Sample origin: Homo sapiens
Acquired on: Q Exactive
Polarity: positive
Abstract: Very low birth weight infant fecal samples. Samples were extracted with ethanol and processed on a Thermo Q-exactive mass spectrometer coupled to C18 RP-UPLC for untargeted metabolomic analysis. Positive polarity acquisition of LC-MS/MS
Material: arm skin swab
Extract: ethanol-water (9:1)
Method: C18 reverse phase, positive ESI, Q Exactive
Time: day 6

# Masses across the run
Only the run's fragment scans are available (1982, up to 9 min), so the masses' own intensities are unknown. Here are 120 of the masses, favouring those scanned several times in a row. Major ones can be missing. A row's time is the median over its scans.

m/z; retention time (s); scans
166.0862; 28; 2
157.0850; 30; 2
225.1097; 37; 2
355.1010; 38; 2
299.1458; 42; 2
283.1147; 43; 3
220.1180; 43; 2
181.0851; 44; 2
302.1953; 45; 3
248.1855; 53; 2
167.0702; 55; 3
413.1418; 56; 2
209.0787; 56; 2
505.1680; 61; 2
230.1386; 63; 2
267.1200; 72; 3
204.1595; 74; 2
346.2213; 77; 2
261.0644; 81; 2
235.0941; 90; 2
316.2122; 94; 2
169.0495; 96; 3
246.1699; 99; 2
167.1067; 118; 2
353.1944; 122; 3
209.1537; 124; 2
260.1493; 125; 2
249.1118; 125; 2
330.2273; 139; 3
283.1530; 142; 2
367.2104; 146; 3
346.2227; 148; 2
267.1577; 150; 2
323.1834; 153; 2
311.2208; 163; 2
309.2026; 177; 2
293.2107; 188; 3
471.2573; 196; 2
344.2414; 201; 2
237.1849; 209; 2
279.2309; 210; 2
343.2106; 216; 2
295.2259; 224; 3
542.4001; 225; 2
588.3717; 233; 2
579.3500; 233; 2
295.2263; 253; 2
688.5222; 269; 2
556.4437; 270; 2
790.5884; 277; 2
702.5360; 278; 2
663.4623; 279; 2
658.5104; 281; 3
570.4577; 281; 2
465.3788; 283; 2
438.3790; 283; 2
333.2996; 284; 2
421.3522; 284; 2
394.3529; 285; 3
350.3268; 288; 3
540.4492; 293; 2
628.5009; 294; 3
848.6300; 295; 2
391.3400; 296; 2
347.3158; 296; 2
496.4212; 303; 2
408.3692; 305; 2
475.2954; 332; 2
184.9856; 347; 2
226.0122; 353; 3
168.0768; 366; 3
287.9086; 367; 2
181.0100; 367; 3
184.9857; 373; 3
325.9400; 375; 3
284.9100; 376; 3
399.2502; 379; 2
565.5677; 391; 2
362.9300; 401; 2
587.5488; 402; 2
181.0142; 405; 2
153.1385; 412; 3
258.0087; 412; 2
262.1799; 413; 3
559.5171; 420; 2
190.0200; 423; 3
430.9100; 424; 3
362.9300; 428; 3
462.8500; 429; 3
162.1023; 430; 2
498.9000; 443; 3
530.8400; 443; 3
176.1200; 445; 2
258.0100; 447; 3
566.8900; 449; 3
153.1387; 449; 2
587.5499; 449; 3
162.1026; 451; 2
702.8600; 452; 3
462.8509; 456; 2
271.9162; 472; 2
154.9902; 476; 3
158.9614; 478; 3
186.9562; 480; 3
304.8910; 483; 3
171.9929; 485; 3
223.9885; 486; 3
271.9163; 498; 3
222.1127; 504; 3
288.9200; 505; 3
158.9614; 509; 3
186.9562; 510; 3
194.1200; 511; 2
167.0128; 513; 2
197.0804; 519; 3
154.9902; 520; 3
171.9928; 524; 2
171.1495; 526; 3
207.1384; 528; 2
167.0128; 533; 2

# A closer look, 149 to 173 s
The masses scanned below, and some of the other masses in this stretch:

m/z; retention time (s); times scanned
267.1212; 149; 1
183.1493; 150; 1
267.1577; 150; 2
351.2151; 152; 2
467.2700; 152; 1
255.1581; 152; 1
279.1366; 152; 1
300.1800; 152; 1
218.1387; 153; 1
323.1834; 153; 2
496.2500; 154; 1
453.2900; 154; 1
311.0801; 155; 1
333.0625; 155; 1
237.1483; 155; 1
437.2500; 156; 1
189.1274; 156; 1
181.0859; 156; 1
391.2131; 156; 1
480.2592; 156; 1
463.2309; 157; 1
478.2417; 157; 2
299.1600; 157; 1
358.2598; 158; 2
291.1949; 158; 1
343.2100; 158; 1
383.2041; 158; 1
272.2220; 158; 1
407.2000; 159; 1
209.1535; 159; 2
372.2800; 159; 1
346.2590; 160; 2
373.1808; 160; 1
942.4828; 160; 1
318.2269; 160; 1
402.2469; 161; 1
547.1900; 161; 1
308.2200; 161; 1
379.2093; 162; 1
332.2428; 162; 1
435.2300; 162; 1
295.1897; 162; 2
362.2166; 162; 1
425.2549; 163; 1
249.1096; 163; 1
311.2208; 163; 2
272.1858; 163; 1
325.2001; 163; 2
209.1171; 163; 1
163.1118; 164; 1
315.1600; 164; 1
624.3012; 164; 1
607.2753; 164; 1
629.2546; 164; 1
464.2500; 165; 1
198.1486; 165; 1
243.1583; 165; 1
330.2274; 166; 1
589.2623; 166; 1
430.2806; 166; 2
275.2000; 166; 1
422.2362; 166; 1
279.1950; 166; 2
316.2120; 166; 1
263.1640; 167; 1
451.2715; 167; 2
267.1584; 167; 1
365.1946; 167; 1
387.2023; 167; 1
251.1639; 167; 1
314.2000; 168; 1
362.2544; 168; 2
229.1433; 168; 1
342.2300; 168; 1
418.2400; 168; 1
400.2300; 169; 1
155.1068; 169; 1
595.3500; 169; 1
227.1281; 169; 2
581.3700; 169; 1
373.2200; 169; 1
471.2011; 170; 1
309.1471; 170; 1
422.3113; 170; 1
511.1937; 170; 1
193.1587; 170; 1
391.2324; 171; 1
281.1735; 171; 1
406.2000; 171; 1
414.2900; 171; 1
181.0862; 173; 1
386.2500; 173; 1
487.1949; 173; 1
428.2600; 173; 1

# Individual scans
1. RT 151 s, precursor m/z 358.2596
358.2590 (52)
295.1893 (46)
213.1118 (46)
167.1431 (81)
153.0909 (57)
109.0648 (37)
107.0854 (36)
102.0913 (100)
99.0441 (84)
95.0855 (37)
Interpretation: Tentative composition C19H36NO5+.
Fragment ions:
- 358.2590 = C19H36NO5+ precursor
- 295.1893 = C17H27O4+
- 213.1118 = C11H17O4+ (loss of C8H19NO)
- 167.1431 = C11H19O+ (loss of C8H17NO4)
- 153.0909 = C9H13O2+
- 109.0648 = C7H9O+
- 107.0854 = C8H11+
- 99.0441 = C5H7O2+
- 95.0855 = C7H11+

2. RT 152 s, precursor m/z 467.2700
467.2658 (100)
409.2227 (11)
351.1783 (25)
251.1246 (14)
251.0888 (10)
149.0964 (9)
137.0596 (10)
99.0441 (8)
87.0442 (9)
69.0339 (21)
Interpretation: Low-mass fragments fit 149.0964 C10H13O+, 99.0441 C5H7O2+, 87.0442 C4H7O2+, 69.0339 C4H5O+. Formula: undetermined. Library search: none.

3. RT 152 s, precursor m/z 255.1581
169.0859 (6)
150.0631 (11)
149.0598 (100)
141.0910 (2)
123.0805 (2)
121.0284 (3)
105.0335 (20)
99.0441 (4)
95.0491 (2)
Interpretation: Tentative composition C14H23O4+. Some main peaks are unassigned, so the spectrum may be mixed.

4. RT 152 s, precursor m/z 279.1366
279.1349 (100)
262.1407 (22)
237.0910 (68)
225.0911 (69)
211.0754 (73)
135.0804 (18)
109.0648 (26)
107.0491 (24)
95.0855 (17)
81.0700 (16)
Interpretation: Losses from the precursor: C3H6 to 237.0910. Low-mass fragments fit 135.0804 C9H11O+, 109.0648 C7H9O+, 107.0491 C7H7O+, 95.0855 C7H11+, 81.0700 C6H9+. Tentative formulas, best first: C11H23N2O4S+, score 0.23; C14H20ClN4+, score 0.15; C19H19O2+, score 0.09. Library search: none.

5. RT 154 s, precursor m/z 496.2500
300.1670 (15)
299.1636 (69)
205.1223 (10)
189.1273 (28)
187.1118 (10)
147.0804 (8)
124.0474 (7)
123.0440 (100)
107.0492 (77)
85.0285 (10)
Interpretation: Low-mass fragments fit 123.0440 C7H7O2+, 107.0492 C7H7O+, 85.0285 C4H5O2+. Formula: undetermined. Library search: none.

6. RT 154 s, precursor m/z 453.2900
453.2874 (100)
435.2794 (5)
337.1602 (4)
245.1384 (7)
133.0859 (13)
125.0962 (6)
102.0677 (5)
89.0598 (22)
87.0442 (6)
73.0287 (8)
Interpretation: Losses from the precursor: H2O to 435.2794. Low-mass fragments fit 133.0859 C6H13O3+, 125.0962 C8H13O+, 89.0598 C4H9O2+, 87.0442 C4H7O2+, 73.0287 C3H5O2+. Often a marker: 133.0859 (polyethylene glycol unit), 89.0598 (polyethylene glycol unit); isomers are possible. Tentative formulas, best first: C22H47O5P2+, score 0.11. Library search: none.

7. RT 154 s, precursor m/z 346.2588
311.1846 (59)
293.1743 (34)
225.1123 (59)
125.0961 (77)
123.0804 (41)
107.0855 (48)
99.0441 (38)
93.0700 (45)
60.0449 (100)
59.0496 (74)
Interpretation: Tentative composition C18H36NO5+. A better scan would help confirm this.
Fragment ions:
- 125.0961 = C8H13O+
- 123.0804 = C8H11O+
- 107.0855 = C8H11+
- 99.0441 = C5H7O2+
- 93.0700 = C7H9+
- 59.0496 = C3H7O+

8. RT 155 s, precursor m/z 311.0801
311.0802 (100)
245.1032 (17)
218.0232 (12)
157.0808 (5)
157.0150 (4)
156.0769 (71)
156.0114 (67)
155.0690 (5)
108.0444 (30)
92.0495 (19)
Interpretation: C12H14N4O4S, seen as [M+H]+. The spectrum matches Sulfadimethoxine, COc1cc(NS(=O)(=O)c2ccc(N)cc2)nc(OC)n1 (MSI level 2). Could also be Sulfadoxine (COc1ncnc(NS(=O)(=O)c2ccc(N)cc2)c1OC).
Fragment ions:
- 311.0802 = C12H15N4O4S+ precursor
- 245.1032 = C12H13N4O2+ (loss of H2O2S)
- 218.0232 = C6H8N3O4S+ (loss of C6H7N)
- 156.0769 = C6H10N3O2+ (loss of C6H5NO2S)
- 156.0114 = C6H6NO2S+ (loss of C6H9N3O2)
- 108.0444 = C6H6NO+
- 92.0495 = C6H6N+

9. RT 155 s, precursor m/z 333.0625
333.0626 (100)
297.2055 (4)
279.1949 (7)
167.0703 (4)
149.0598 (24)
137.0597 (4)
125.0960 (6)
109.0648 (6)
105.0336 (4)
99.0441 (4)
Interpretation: Elutes with scan 8, and the two masses fit one molecule, C12H14N4O4S, as [M+H]+ there and [M+Na]+ here. [M+Na]+ of C12H14N4O4S; best candidate, uncertain: Sulfadimethoxine, COc1cc(NS(=O)(=O)c2ccc(N)cc2)nc(OC)n1. This ion alone may not settle the call.
Fragment ions:
- 333.0626 = C12H14N4NaO4S+ precursor
- 167.0703 = C9H11O3+ (loss of C3H3N4NaOS)
- 149.0598 = C9H9O2+ (loss of C3H5N4NaO2S)
- 137.0597 = C8H9O2+ (loss of C4H5N4NaO2S)
- 125.0960 = C8H13O+
- 109.0648 = C7H9O+
- 105.0336 = C7H5O+
- 99.0441 = C5H7O2+

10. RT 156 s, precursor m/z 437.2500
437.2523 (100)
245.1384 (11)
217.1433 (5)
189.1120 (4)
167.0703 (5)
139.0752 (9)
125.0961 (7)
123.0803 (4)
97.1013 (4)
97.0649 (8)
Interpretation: Low-mass fragments fit 125.0961 C8H13O+, 97.1013 C7H13+, 97.0649 C6H9O+. Tentative formulas, best first: C19H37N2O9+, score 0.47; C22H38NaO7+, score 0.20. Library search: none.

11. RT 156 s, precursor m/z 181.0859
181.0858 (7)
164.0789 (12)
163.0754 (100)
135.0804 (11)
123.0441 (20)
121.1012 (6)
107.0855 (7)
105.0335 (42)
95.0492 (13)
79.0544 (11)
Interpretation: Likely formula C10H12O3 ([M+H]+, ion C10H13O3+). A better scan would help confirm this.
Fragment ions:
- 181.0858 = C10H13O3+ precursor
- 163.0754 = C10H11O2+ (loss of H2O)
- 135.0804 = C9H11O+ (loss of CH2O2)
- 123.0441 = C7H7O2+ (loss of C3H6O)
- 107.0855 = C8H11+ (loss of C2H2O3)
- 105.0335 = C7H5O+ (loss of C3H8O2)
- 95.0492 = C6H7O+ (loss of C4H6O2)
- 79.0544 = C6H7+ (loss of C4H6O3)
Chance of each structure for C10H12O3 [M+H]+:
- 2-hydroxypropyl benzoate, CC(O)COC(=O)c1ccccc1: 0.19
- none of these: 0.81

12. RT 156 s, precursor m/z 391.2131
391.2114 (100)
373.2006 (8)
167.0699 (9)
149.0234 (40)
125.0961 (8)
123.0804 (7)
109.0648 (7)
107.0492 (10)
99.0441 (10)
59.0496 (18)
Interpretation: Likely formula C22H30O6 ([M+H]+, ion C22H31O6+). A better scan would help confirm this.
Fragment ions:
- 391.2114 = C22H31O6+ precursor
- 373.2006 = C22H29O5+ (loss of H2O)
- 167.0699 = C9H11O3+
- 149.0234 = C8H5O3+
- 125.0961 = C8H13O+
- 123.0804 = C8H11O+
- 109.0648 = C7H9O+
- 107.0492 = C7H7O+
- 99.0441 = C5H7O2+
- 59.0496 = C3H7O+

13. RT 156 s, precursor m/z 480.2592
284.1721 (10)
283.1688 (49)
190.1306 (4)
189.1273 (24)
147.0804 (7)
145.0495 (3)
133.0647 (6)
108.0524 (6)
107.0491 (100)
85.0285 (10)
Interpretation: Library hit: 2-[1,7-bis(4-hydroxyphenyl)heptan-3-yloxy]-6-(hydroxymethyl)oxane-3,4,5-triol; C25H34O8; [M+NH4]+; OCC1OC(OC(CCCCc2ccc(O)cc2)CCc2ccc(O)cc2)C(O)C(O)C1O. Regioisomers cannot be ruled out by MS2.
Fragment ions:
- 283.1688 = C19H23O2+ (loss of C6H15NO6)
- 189.1273 = C13H17O+
- 147.0804 = C10H11O+
- 145.0495 = C6H9O4+
- 133.0647 = C9H9O+
- 107.0491 = C7H7O+
- 85.0285 = C4H5O2+

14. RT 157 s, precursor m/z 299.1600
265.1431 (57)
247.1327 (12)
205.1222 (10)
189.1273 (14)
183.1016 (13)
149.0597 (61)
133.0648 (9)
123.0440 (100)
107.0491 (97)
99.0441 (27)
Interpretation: [M+H]+ of C12H27O6P; best candidate, uncertain: Bis(2-butoxyethyl) hydrogen phosphate, CCCCOCCOP(=O)(O)OCCOCCCC. A better scan would help confirm this.
Fragment ions:
- 183.1016 = C10H15O3+
- 149.0597 = C9H9O2+
- 133.0648 = C9H9O+
- 123.0440 = C7H7O2+
- 107.0491 = C7H7O+
- 99.0441 = C5H7O2+
Chance of each structure for C12H27O6P [M+H]+:
- Bis(2-butoxyethyl) hydrogen phosphate, CCCCOCCOP(=O)(O)OCCOCCCC: 0.68
- none of these: 0.32

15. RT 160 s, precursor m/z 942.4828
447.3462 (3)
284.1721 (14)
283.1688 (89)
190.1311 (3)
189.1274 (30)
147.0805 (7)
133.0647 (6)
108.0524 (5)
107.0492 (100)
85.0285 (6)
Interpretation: Elutes with scan 13, and the two masses fit one molecule, C25H34O8, as [M+NH4]+ there and [2M+NH4]+ here. Going by this scan only: [2M+NH4]+ of C25H34O8; probably OCC1OC(OC(CCCCc2ccc(O)cc2)CCc2ccc(O)cc2)C(O)C(O)C1O or a near isomer. This ion alone may not settle the call.
Fragment ions:
- 283.1688 = C19H23O2+
- 189.1274 = C13H17O+
- 147.0805 = C10H11O+
- 133.0647 = C9H9O+
- 107.0492 = C7H7O+
- 85.0285 = C4H5O2+

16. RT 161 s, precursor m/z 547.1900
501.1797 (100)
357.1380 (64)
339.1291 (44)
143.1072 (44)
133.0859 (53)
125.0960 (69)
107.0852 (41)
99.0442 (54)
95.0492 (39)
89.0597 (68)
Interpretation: Low-mass fragments fit 143.1072 C8H15O2+, 133.0859 C6H13O3+, 107.0852 C8H11+, 99.0442 C5H7O2+, 95.0492 C6H7O+, 89.0597 C4H9O2+. Often a marker: 133.0859 (polyethylene glycol unit), 89.0597 (polyethylene glycol unit); isomers are possible. Formula: undetermined. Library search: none.

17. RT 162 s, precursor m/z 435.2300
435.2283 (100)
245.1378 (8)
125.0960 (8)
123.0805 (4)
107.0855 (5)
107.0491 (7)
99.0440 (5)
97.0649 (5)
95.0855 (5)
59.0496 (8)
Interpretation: Tentative composition C26H36KO3+. This ion alone may not settle the call.
Fragment ions:
- 435.2283 = C26H36KO3+ precursor
- 125.0960 = C8H13O+
- 123.0805 = C8H11O+
- 107.0855 = C8H11+
- 107.0491 = C7H7O+
- 99.0440 = C5H7O2+
- 97.0649 = C6H9O+
- 95.0855 = C7H11+
- 59.0496 = C3H7O+

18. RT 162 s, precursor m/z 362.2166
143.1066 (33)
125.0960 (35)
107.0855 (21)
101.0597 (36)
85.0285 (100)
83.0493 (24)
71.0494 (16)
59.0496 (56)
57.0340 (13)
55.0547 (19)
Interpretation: Tentative composition C17H32NO7+. This ion alone may not settle the call.
Fragment ions:
- 143.1066 = C8H15O2+
- 125.0960 = C8H13O+
- 107.0855 = C8H11+
- 101.0597 = C5H9O2+
- 85.0285 = C4H5O2+
- 83.0493 = C5H7O+
- 71.0494 = C4H7O+
- 59.0496 = C3H7O+
- 57.0340 = C3H5O+
- 55.0547 = C4H7+

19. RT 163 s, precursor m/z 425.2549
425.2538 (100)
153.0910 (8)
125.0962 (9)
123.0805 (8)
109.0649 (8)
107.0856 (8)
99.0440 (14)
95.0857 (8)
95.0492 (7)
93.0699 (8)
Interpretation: Low-mass fragments fit 125.0962 C8H13O+, 123.0805 C8H11O+, 109.0649 C7H9O+, 107.0856 C8H11+, 99.0440 C5H7O2+, 95.0857 C7H11+, 95.0492 C6H7O+, 93.0699 C7H9+. Tentative formulas, best first: C24H33N4O3+, score 0.35. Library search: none.

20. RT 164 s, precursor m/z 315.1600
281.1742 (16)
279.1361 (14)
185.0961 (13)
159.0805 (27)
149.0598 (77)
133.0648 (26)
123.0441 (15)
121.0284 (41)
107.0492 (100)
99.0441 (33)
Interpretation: [M+H]+ of C19H22O4; probably Platyphyllonol, O=C(CCc1ccc(O)cc1)CC(O)CCc1ccc(O)cc1 or a near isomer.
Fragment ions:
- 185.0961 = C13H13O+ (loss of C6H10O3)
- 159.0805 = C11H11O+ (loss of C8H12O3)
- 149.0598 = C9H9O2+ (loss of C10H14O2)
- 133.0648 = C9H9O+ (loss of C10H14O3)
- 123.0441 = C7H7O2+ (loss of C12H16O2)
- 121.0284 = C7H5O2+ (loss of C12H18O2)
- 107.0492 = C7H7O+
- 99.0441 = C5H7O2+
Chance of each structure for C19H22O4 [M+H]+:
- Platyphyllonol, O=C(CCc1ccc(O)cc1)CC(O)CCc1ccc(O)cc1: 0.36
- none of these: 0.64

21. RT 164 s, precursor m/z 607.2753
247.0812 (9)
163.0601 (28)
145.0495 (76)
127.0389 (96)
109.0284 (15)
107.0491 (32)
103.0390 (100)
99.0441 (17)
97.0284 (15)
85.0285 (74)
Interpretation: Likely formula C31H42O12 ([M+H]+, ion C31H43O12+).
Fragment ions:
- 247.0812 = C10H15O7+
- 163.0601 = C6H11O5+
- 145.0495 = C6H9O4+
- 127.0389 = C6H7O3+
- 109.0284 = C6H5O2+
- 107.0491 = C7H7O+
- 103.0390 = C4H7O3+
- 99.0441 = C5H7O2+
- 97.0284 = C5H5O2+
- 85.0285 = C4H5O2+
Chance of each structure for C31H42O12 [M+H]+:
- CC(O)(CC(=O)O)CC(=O)OCC1OC(OC(CCCCc2ccc(O)cc2)CCc2ccc(O)cc2)C(O)C(O)C1O (in silico): 0.13
- none of these: 0.87

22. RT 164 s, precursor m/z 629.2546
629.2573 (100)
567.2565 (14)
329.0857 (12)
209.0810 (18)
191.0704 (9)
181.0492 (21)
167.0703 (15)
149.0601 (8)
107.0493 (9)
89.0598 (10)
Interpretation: Likely formula C31H42O12 ([M+Na]+, ion C31H42NaO12+). This ion alone may not settle the call.
Fragment ions:
- 629.2573 = C31H42NaO12+ precursor
- 567.2565 = C30H40NaO9+ (loss of CH2O3)
- 209.0810 = C11H13O4+
- 191.0704 = C11H11O3+
- 181.0492 = C9H9O4+
- 167.0703 = C9H11O3+
- 149.0601 = C9H9O2+
- 107.0493 = C7H7O+
- 89.0598 = C4H9O2+

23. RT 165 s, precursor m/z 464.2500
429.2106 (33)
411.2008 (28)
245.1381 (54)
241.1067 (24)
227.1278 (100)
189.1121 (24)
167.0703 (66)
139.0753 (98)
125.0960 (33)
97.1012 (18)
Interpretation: Tentative composition C21H38NO10+.
Fragment ions:
- 429.2106 = C21H33O9+ (loss of H2O + NH3)
- 411.2008 = C21H31O8+ (loss of 2 H2O + NH3)
- 245.1381 = C12H21O5+
- 241.1067 = C12H17O5+
- 227.1278 = C12H19O4+
- 189.1121 = C9H17O4+
- 167.0703 = C9H11O3+
- 139.0753 = C8H11O2+
- 125.0960 = C8H13O+
- 97.1012 = C7H13+

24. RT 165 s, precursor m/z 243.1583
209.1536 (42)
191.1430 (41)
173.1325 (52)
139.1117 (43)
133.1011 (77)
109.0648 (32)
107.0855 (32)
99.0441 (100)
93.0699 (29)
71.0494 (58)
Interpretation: Likely formula C13H22O4 ([M+H]+, ion C13H23O4+).
Fragment ions:
- 139.1117 = C9H15O+ (loss of C4H8O3)
- 133.1011 = C10H13+
- 109.0648 = C7H9O+ (loss of C6H14O3)
- 107.0855 = C8H11+ (loss of C5H12O4)
- 99.0441 = C5H7O2+ (loss of C8H16O2)
- 93.0699 = C7H9+ (loss of C6H14O4)
- 71.0494 = C4H7O+ (loss of C9H16O3)

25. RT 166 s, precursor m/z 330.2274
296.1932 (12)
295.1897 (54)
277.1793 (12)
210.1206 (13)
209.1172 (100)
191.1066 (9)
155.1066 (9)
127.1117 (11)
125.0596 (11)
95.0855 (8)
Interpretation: Likely formula C17H28O5 ([M+NH4]+, ion C17H32NO5+). Some main peaks are unassigned, so the spectrum may be mixed.

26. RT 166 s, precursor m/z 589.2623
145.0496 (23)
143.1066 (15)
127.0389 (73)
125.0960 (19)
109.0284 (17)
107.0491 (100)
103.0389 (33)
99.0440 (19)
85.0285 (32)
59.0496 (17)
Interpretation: Tentative composition C31H41O11+. A better scan would help confirm this.
Fragment ions:
- 145.0496 = C6H9O4+
- 143.1066 = C8H15O2+
- 127.0389 = C6H7O3+
- 125.0960 = C8H13O+
- 109.0284 = C6H5O2+
- 107.0491 = C7H7O+
- 103.0389 = C4H7O3+
- 99.0440 = C5H7O2+
- 85.0285 = C4H5O2+
- 59.0496 = C3H7O+

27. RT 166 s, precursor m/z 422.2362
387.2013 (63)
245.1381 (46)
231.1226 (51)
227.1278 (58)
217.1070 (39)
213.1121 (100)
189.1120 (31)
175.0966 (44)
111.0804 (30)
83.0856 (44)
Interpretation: Tentative composition C19H36NO9+.
Fragment ions:
- 387.2013 = C19H31O8+ (loss of H2O + NH3)
- 245.1381 = C12H21O5+ (loss of C7H15NO4)
- 231.1226 = C11H19O5+ (loss of C8H17NO4)
- 227.1278 = C12H19O4+ (loss of C7H17NO5)
- 217.1070 = C10H17O5+
- 213.1121 = C11H17O4+
- 189.1120 = C9H17O4+
- 175.0966 = C8H15O4+
- 111.0804 = C7H11O+
- 83.0856 = C6H11+

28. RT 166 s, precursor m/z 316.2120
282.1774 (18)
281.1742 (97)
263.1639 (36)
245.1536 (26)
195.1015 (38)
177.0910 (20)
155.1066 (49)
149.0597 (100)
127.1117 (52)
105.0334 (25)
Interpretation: Likely formula C16H26O5 ([M+NH4]+, ion C16H30NO5+).
Fragment ions:
- 281.1742 = C16H25O4+ (loss of H2O + NH3)
- 263.1639 = C16H23O3+ (loss of 2 H2O + NH3)
- 245.1536 = C16H21O2+
- 155.1066 = C9H15O2+ (loss of C7H15NO3)
- 149.0597 = C9H9O2+
- 127.1117 = C8H15O+ (loss of C8H15NO4)
- 105.0334 = C7H5O+

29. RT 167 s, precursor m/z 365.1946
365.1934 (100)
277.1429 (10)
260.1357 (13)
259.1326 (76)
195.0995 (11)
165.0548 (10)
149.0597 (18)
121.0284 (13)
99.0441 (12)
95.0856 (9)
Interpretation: Low-mass fragments fit 99.0441 C5H7O2+, 95.0856 C7H11+. Formula: undetermined. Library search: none.

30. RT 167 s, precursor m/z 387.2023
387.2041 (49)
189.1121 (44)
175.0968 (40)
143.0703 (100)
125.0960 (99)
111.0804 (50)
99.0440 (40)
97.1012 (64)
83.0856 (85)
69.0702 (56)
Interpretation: Likely formula C19H30O8 ([M+H]+, ion C19H31O8+).
Fragment ions:
- 387.2041 = C19H31O8+ precursor
- 189.1121 = C9H17O4+ (loss of C10H14O4)
- 175.0968 = C8H15O4+
- 143.0703 = C7H11O3+
- 125.0960 = C8H13O+
- 111.0804 = C7H11O+
- 99.0440 = C5H7O2+
- 97.1012 = C7H13+
- 83.0856 = C6H11+
- 69.0702 = C5H9+

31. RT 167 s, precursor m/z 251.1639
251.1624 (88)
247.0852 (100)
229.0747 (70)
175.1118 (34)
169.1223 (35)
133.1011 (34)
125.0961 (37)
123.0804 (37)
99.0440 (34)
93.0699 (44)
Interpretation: Low-mass fragments fit 169.1223 C10H17O2+, 133.1011 C10H13+, 125.0961 C8H13O+, 123.0804 C8H11O+, 99.0440 C5H7O2+, 93.0699 C7H9+. Formula: undetermined. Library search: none.

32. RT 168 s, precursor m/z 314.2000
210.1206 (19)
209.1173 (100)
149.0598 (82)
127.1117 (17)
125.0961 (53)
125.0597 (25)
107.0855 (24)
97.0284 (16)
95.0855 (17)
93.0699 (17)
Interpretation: Low-mass fragments fit 127.1117 C8H15O+, 125.0961 C8H13O+, 107.0855 C8H11+, 97.0284 C5H5O2+, 95.0855 C7H11+, 93.0699 C7H9+. Formula: undetermined. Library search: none.

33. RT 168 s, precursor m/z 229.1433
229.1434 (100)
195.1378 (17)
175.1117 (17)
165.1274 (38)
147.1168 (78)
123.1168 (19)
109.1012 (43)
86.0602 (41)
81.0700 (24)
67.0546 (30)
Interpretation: A weak lead: FA 12:2;O2, C12H20O4, [M+H]+.
Fragment ions:
- 229.1434 = C12H21O4+ precursor
- 175.1117 = C12H15O+ (loss of 3 H2O)
- 165.1274 = C11H17O+ (loss of CH2O2 + H2O)
- 147.1168 = C11H15+
- 123.1168 = C9H15+ (loss of C3H6O4)
- 109.1012 = C8H13+ (loss of C4H8O4)
- 81.0700 = C6H9+ (loss of C6H12O4)
- 67.0546 = C5H7+ (loss of C7H14O4)

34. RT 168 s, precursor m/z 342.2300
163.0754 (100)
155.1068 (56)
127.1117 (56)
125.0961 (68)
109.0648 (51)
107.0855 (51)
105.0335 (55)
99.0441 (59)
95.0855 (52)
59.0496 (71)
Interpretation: Low-mass fragments fit 127.1117 C8H15O+, 125.0961 C8H13O+, 109.0648 C7H9O+, 107.0855 C8H11+, 99.0441 C5H7O2+, 95.0855 C7H11+, 59.0496 C3H7O+. Tentative formulas, best first: C17H33N3O2P+, score 0.09. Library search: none.

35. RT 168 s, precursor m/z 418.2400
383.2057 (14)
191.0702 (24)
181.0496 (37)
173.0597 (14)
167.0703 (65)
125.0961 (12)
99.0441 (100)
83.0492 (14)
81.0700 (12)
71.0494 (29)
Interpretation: Tentative composition C24H36NO3S+. This ion alone may not settle the call.
Fragment ions:
- 383.2057 = C24H31O2S+ (loss of H2O + NH3)
- 191.0702 = C11H11O3+
- 173.0597 = C11H9O2+
- 167.0703 = C9H11O3+
- 125.0961 = C8H13O+
- 99.0441 = C5H7O2+
- 83.0492 = C5H7O+
- 81.0700 = C6H9+
- 71.0494 = C4H7O+

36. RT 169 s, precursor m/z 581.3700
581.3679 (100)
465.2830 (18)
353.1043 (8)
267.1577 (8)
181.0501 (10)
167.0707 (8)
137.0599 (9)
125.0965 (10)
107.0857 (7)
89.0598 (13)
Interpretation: Low-mass fragments fit 125.0965 C8H13O+, 107.0857 C8H11+, 89.0598 C4H9O2+. Often a marker: 89.0598 (polyethylene glycol unit); isomers are possible. Tentative formulas, best first: C32H53O9+, score 0.35. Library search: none.

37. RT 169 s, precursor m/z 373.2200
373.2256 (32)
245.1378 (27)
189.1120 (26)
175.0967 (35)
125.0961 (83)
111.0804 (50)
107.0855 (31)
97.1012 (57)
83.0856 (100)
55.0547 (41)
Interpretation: Likely formula C19H32O7 ([M+H]+, ion C19H33O7+).
Fragment ions:
- 373.2256 = C19H33O7+ precursor
- 245.1378 = C12H21O5+ (loss of C7H12O2)
- 189.1120 = C9H17O4+ (loss of C10H16O3)
- 175.0967 = C8H15O4+ (loss of C11H18O3)
- 125.0961 = C8H13O+
- 111.0804 = C7H11O+
- 107.0855 = C8H11+
- 97.1012 = C7H13+
- 83.0856 = C6H11+
- 55.0547 = C4H7+

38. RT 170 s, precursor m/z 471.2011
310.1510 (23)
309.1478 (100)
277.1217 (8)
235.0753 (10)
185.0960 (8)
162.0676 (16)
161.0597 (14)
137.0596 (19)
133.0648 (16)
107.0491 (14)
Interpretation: Tentative composition C26H31O8+.
Fragment ions:
- 309.1478 = C20H21O3+ (loss of C6H10O5)
- 277.1217 = C19H17O2+ (loss of C7H14O6)
- 235.0753 = C16H11O2+
- 185.0960 = C13H13O+
- 162.0676 = C10H10O2+•
- 161.0597 = C10H9O2+
- 137.0596 = C8H9O2+
- 133.0648 = C9H9O+
- 107.0491 = C7H7O+

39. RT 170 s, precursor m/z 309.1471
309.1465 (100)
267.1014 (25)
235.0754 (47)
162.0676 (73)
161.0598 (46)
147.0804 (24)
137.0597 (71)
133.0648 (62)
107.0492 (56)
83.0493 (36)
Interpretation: Losses from the precursor: C3H6 to 267.1014. Low-mass fragments fit 107.0492 C7H7O+, 83.0493 C5H7O+. Tentative formulas, best first: C20H21O3+, score 0.26. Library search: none.

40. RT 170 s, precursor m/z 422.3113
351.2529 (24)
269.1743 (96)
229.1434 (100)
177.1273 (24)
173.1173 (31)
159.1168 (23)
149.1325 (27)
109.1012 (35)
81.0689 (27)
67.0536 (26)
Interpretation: Probably MG 18:1;O3, C21H40O7, as [M+NH4]+.
Fragment ions:
- 351.2529 = C21H35O4+
- 229.1434 = C12H21O4+
- 177.1273 = C12H17O+
- 173.1173 = C9H17O3+
- 159.1168 = C12H15+
- 149.1325 = C11H17+
- 109.1012 = C8H13+
- 81.0689 = C6H9+
- 67.0536 = C5H7+

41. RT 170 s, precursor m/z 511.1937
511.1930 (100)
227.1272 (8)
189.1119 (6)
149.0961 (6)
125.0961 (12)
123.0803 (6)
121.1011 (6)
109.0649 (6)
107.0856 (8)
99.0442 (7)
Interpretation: Likely formula C26H32O9 ([M+Na]+, ion C26H32NaO9+).
Fragment ions:
- 511.1930 = C26H32NaO9+ precursor
- 227.1272 = C12H19O4+
- 189.1119 = C9H17O4+
- 149.0961 = C10H13O+
- 125.0961 = C8H13O+
- 123.0803 = C8H11O+
- 121.1011 = C9H13+
- 109.0649 = C7H9O+
- 107.0856 = C8H11+
- 99.0442 = C5H7O2+

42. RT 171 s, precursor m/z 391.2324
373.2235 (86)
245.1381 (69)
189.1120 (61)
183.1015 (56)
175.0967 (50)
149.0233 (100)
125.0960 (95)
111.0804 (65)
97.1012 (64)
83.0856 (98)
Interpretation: Tentative composition C19H35O8+.
Fragment ions:
- 373.2235 = C19H33O7+ (loss of H2O)
- 245.1381 = C12H21O5+ (loss of C7H14O3)
- 189.1120 = C9H17O4+
- 183.1015 = C10H15O3+
- 175.0967 = C8H15O4+
- 149.0233 = C8H5O3+
- 125.0960 = C8H13O+
- 111.0804 = C7H11O+
- 97.1012 = C7H13+
- 83.0856 = C6H11+

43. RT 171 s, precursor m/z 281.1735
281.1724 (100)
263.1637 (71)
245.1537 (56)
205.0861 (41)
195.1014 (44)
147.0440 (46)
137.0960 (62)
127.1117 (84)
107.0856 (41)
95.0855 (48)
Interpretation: Losses from the precursor: H2O to 263.1637, 2 H2O to 245.1537. Tentative formulas, best first: C16H25O4+, score 0.80. Assuming C16H25O4+: fragments: 263.1637 C16H23O3+, 245.1537 C16H21O2+, 195.1014 C11H15O3+, 147.0440 C9H7O2+, 137.0960 C9H13O+, 127.1117 C8H15O+, 107.0856 C8H11+, 95.0855 C7H11+. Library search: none. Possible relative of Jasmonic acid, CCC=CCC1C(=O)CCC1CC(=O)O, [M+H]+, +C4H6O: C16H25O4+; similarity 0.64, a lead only.

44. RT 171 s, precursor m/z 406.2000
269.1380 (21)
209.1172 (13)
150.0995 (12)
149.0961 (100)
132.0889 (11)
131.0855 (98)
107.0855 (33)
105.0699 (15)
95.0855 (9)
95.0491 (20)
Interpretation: Low-mass fragments fit 149.0961 C10H13O+, 131.0855 C10H11+, 107.0855 C8H11+, 105.0699 C8H9+, 95.0855 C7H11+, 95.0491 C6H7O+. Tentative formulas, best first: C17H32N3O6S+, score 0.25. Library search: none.

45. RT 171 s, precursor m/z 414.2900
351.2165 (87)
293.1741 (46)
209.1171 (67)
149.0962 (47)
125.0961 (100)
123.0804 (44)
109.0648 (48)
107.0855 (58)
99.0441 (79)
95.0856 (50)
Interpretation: Low-mass fragments fit 149.0962 C10H13O+, 125.0961 C8H13O+, 123.0804 C8H11O+, 109.0648 C7H9O+, 107.0855 C8H11+, 99.0441 C5H7O2+, 95.0856 C7H11+. Formula: undetermined. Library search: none.

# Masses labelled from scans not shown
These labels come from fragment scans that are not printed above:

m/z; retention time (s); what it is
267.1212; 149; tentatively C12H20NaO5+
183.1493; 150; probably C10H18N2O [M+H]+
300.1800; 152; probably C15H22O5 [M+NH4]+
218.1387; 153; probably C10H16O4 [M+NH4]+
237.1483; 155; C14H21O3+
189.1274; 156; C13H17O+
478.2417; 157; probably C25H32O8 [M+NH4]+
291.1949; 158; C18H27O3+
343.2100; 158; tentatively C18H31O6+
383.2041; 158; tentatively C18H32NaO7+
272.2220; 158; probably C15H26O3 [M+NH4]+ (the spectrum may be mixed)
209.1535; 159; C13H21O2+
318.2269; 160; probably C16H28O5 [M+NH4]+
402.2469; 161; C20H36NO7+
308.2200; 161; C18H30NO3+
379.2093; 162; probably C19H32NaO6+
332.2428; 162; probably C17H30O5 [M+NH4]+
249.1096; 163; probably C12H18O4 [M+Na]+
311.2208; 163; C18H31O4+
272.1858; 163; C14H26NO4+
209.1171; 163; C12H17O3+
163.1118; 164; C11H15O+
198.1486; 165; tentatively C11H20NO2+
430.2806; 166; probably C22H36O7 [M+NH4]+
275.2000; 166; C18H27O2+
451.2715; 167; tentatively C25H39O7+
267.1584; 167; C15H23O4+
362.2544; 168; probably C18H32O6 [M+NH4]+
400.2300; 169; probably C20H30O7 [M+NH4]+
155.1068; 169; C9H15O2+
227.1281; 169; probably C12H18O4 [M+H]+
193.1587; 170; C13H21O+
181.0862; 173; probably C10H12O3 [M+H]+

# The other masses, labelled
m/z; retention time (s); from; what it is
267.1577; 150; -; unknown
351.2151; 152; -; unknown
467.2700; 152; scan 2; unknown
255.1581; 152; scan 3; tentatively C14H23O4+ (the spectrum may be mixed)
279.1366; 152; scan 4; unknown
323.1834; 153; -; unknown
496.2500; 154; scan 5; unknown
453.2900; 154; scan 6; unknown
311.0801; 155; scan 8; putatively Sulfadimethoxine or an isomer, C12H14N4O4S [M+H]+, often an added standard
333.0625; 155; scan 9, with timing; probably [M+Na]+ of the molecule that gives 311.0801 (putatively Sulfadimethoxine or an isomer), often an added standard
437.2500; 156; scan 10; unknown
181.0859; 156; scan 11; probably C10H12O3 [M+H]+
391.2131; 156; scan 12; probably C22H30O6 [M+H]+
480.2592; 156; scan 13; putatively 2-[1,7-bis(4-hydroxyphenyl)heptan-3-yloxy]-6-(hydroxymethyl)oxane-3,4,5-triol or an isomer, C25H34O8 [M+NH4]+
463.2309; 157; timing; probably [M+H]+ of the molecule that gives 480.2592 (C25H34O8)
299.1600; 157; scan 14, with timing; tentatively Bis(2-butoxyethyl) hydrogen phosphate, C12H27O6P [M+H]+, usually a lab contaminant, though it may just be [M+2Na-H]+ of the molecule that gives 272.2220 (C15H26O3)
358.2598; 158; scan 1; tentatively C19H36NO5+
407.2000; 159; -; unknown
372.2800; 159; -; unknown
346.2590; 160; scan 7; tentatively C18H36NO5+
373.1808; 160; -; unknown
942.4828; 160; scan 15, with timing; likely OCC1OC(OC(CCCCc2ccc(O)cc2)CCc2ccc(O)cc2)C(O)C(O)C1O or an isomer, C25H34O8 [2M+NH4]+, though it may just be [2M+NH4]+ of the molecule that gives 480.2592 (C25H34O8)
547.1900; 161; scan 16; unknown
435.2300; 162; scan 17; tentatively C26H36KO3+
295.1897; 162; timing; probably [M+H-H2O]+ of the molecule that gives 330.2274 (C17H28O5)
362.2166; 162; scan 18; tentatively C17H32NO7+
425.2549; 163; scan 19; unknown
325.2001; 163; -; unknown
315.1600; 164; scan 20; likely Platyphyllonol or an isomer, C19H22O4 [M+H]+
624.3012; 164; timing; probably [M+NH4]+ of the molecule that gives 607.2753 (C31H42O12)
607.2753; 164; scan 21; probably C31H42O12 [M+H]+
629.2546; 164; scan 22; probably C31H42O12 [M+Na]+
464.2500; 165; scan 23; tentatively C21H38NO10+
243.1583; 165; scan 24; probably C13H22O4 [M+H]+
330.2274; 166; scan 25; probably C17H28O5 [M+NH4]+ (the spectrum may be mixed)
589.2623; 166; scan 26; tentatively C31H41O11+
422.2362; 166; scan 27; tentatively C19H36NO9+
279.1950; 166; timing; probably [M+H-2H2O]+ of the molecule that gives 332.2428 (C17H30O5)
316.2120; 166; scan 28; probably C16H26O5 [M+NH4]+
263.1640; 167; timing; probably [M+H-2H2O]+ of the molecule that gives 316.2120 (C16H26O5)
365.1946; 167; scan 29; unknown
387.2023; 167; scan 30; probably C19H30O8 [M+H]+
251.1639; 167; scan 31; unknown
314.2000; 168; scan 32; unknown
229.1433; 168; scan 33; tentatively FA 12:2;O2, C12H20O4 [M+H]+
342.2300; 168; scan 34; unknown
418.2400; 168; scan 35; tentatively C24H36NO3S+
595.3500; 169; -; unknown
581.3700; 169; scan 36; unknown
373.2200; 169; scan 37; probably C19H32O7 [M+H]+
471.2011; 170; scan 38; tentatively C26H31O8+
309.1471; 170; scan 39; unknown
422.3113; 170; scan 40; likely MG 18:1;O3, C21H40O7 [M+NH4]+
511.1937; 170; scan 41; probably C26H32O9 [M+Na]+
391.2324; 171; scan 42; tentatively C19H35O8+
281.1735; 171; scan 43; unknown
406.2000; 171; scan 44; unknown
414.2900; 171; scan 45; unknown
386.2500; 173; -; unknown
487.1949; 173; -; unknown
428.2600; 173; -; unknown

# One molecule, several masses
- At 155 s, 2 masses probably come from one molecule, putatively Sulfadimethoxine or an isomer (C12H14N4O4S), often an added standard: 311.0801 [M+H]+ and 333.0625 [M+Na]+.
- At 156 s, 2 masses probably come from one molecule, putatively 2-[1,7-bis(4-hydroxyphenyl)heptan-3-yloxy]-6-(hydroxymethyl)oxane-3,4,5-triol or an isomer (C25H34O8): 480.2592 [M+NH4]+ and 463.2309 [M+H]+.
- At 162 s, 2 masses probably come from one molecule, C17H30O5: 332.2428 [M+NH4]+ and 279.1950 [M+H-2H2O]+.
- At 164 s, 2 masses probably come from one molecule, C31H42O12: 607.2753 [M+H]+ and 624.3012 [M+NH4]+.
- At 166 s, 2 masses probably come from one molecule, C17H28O5: 330.2274 [M+NH4]+ and 295.1897 [M+H-H2O]+.
- At 166 s, 2 masses probably come from one molecule, C16H26O5: 316.2120 [M+NH4]+ and 263.1640 [M+H-2H2O]+.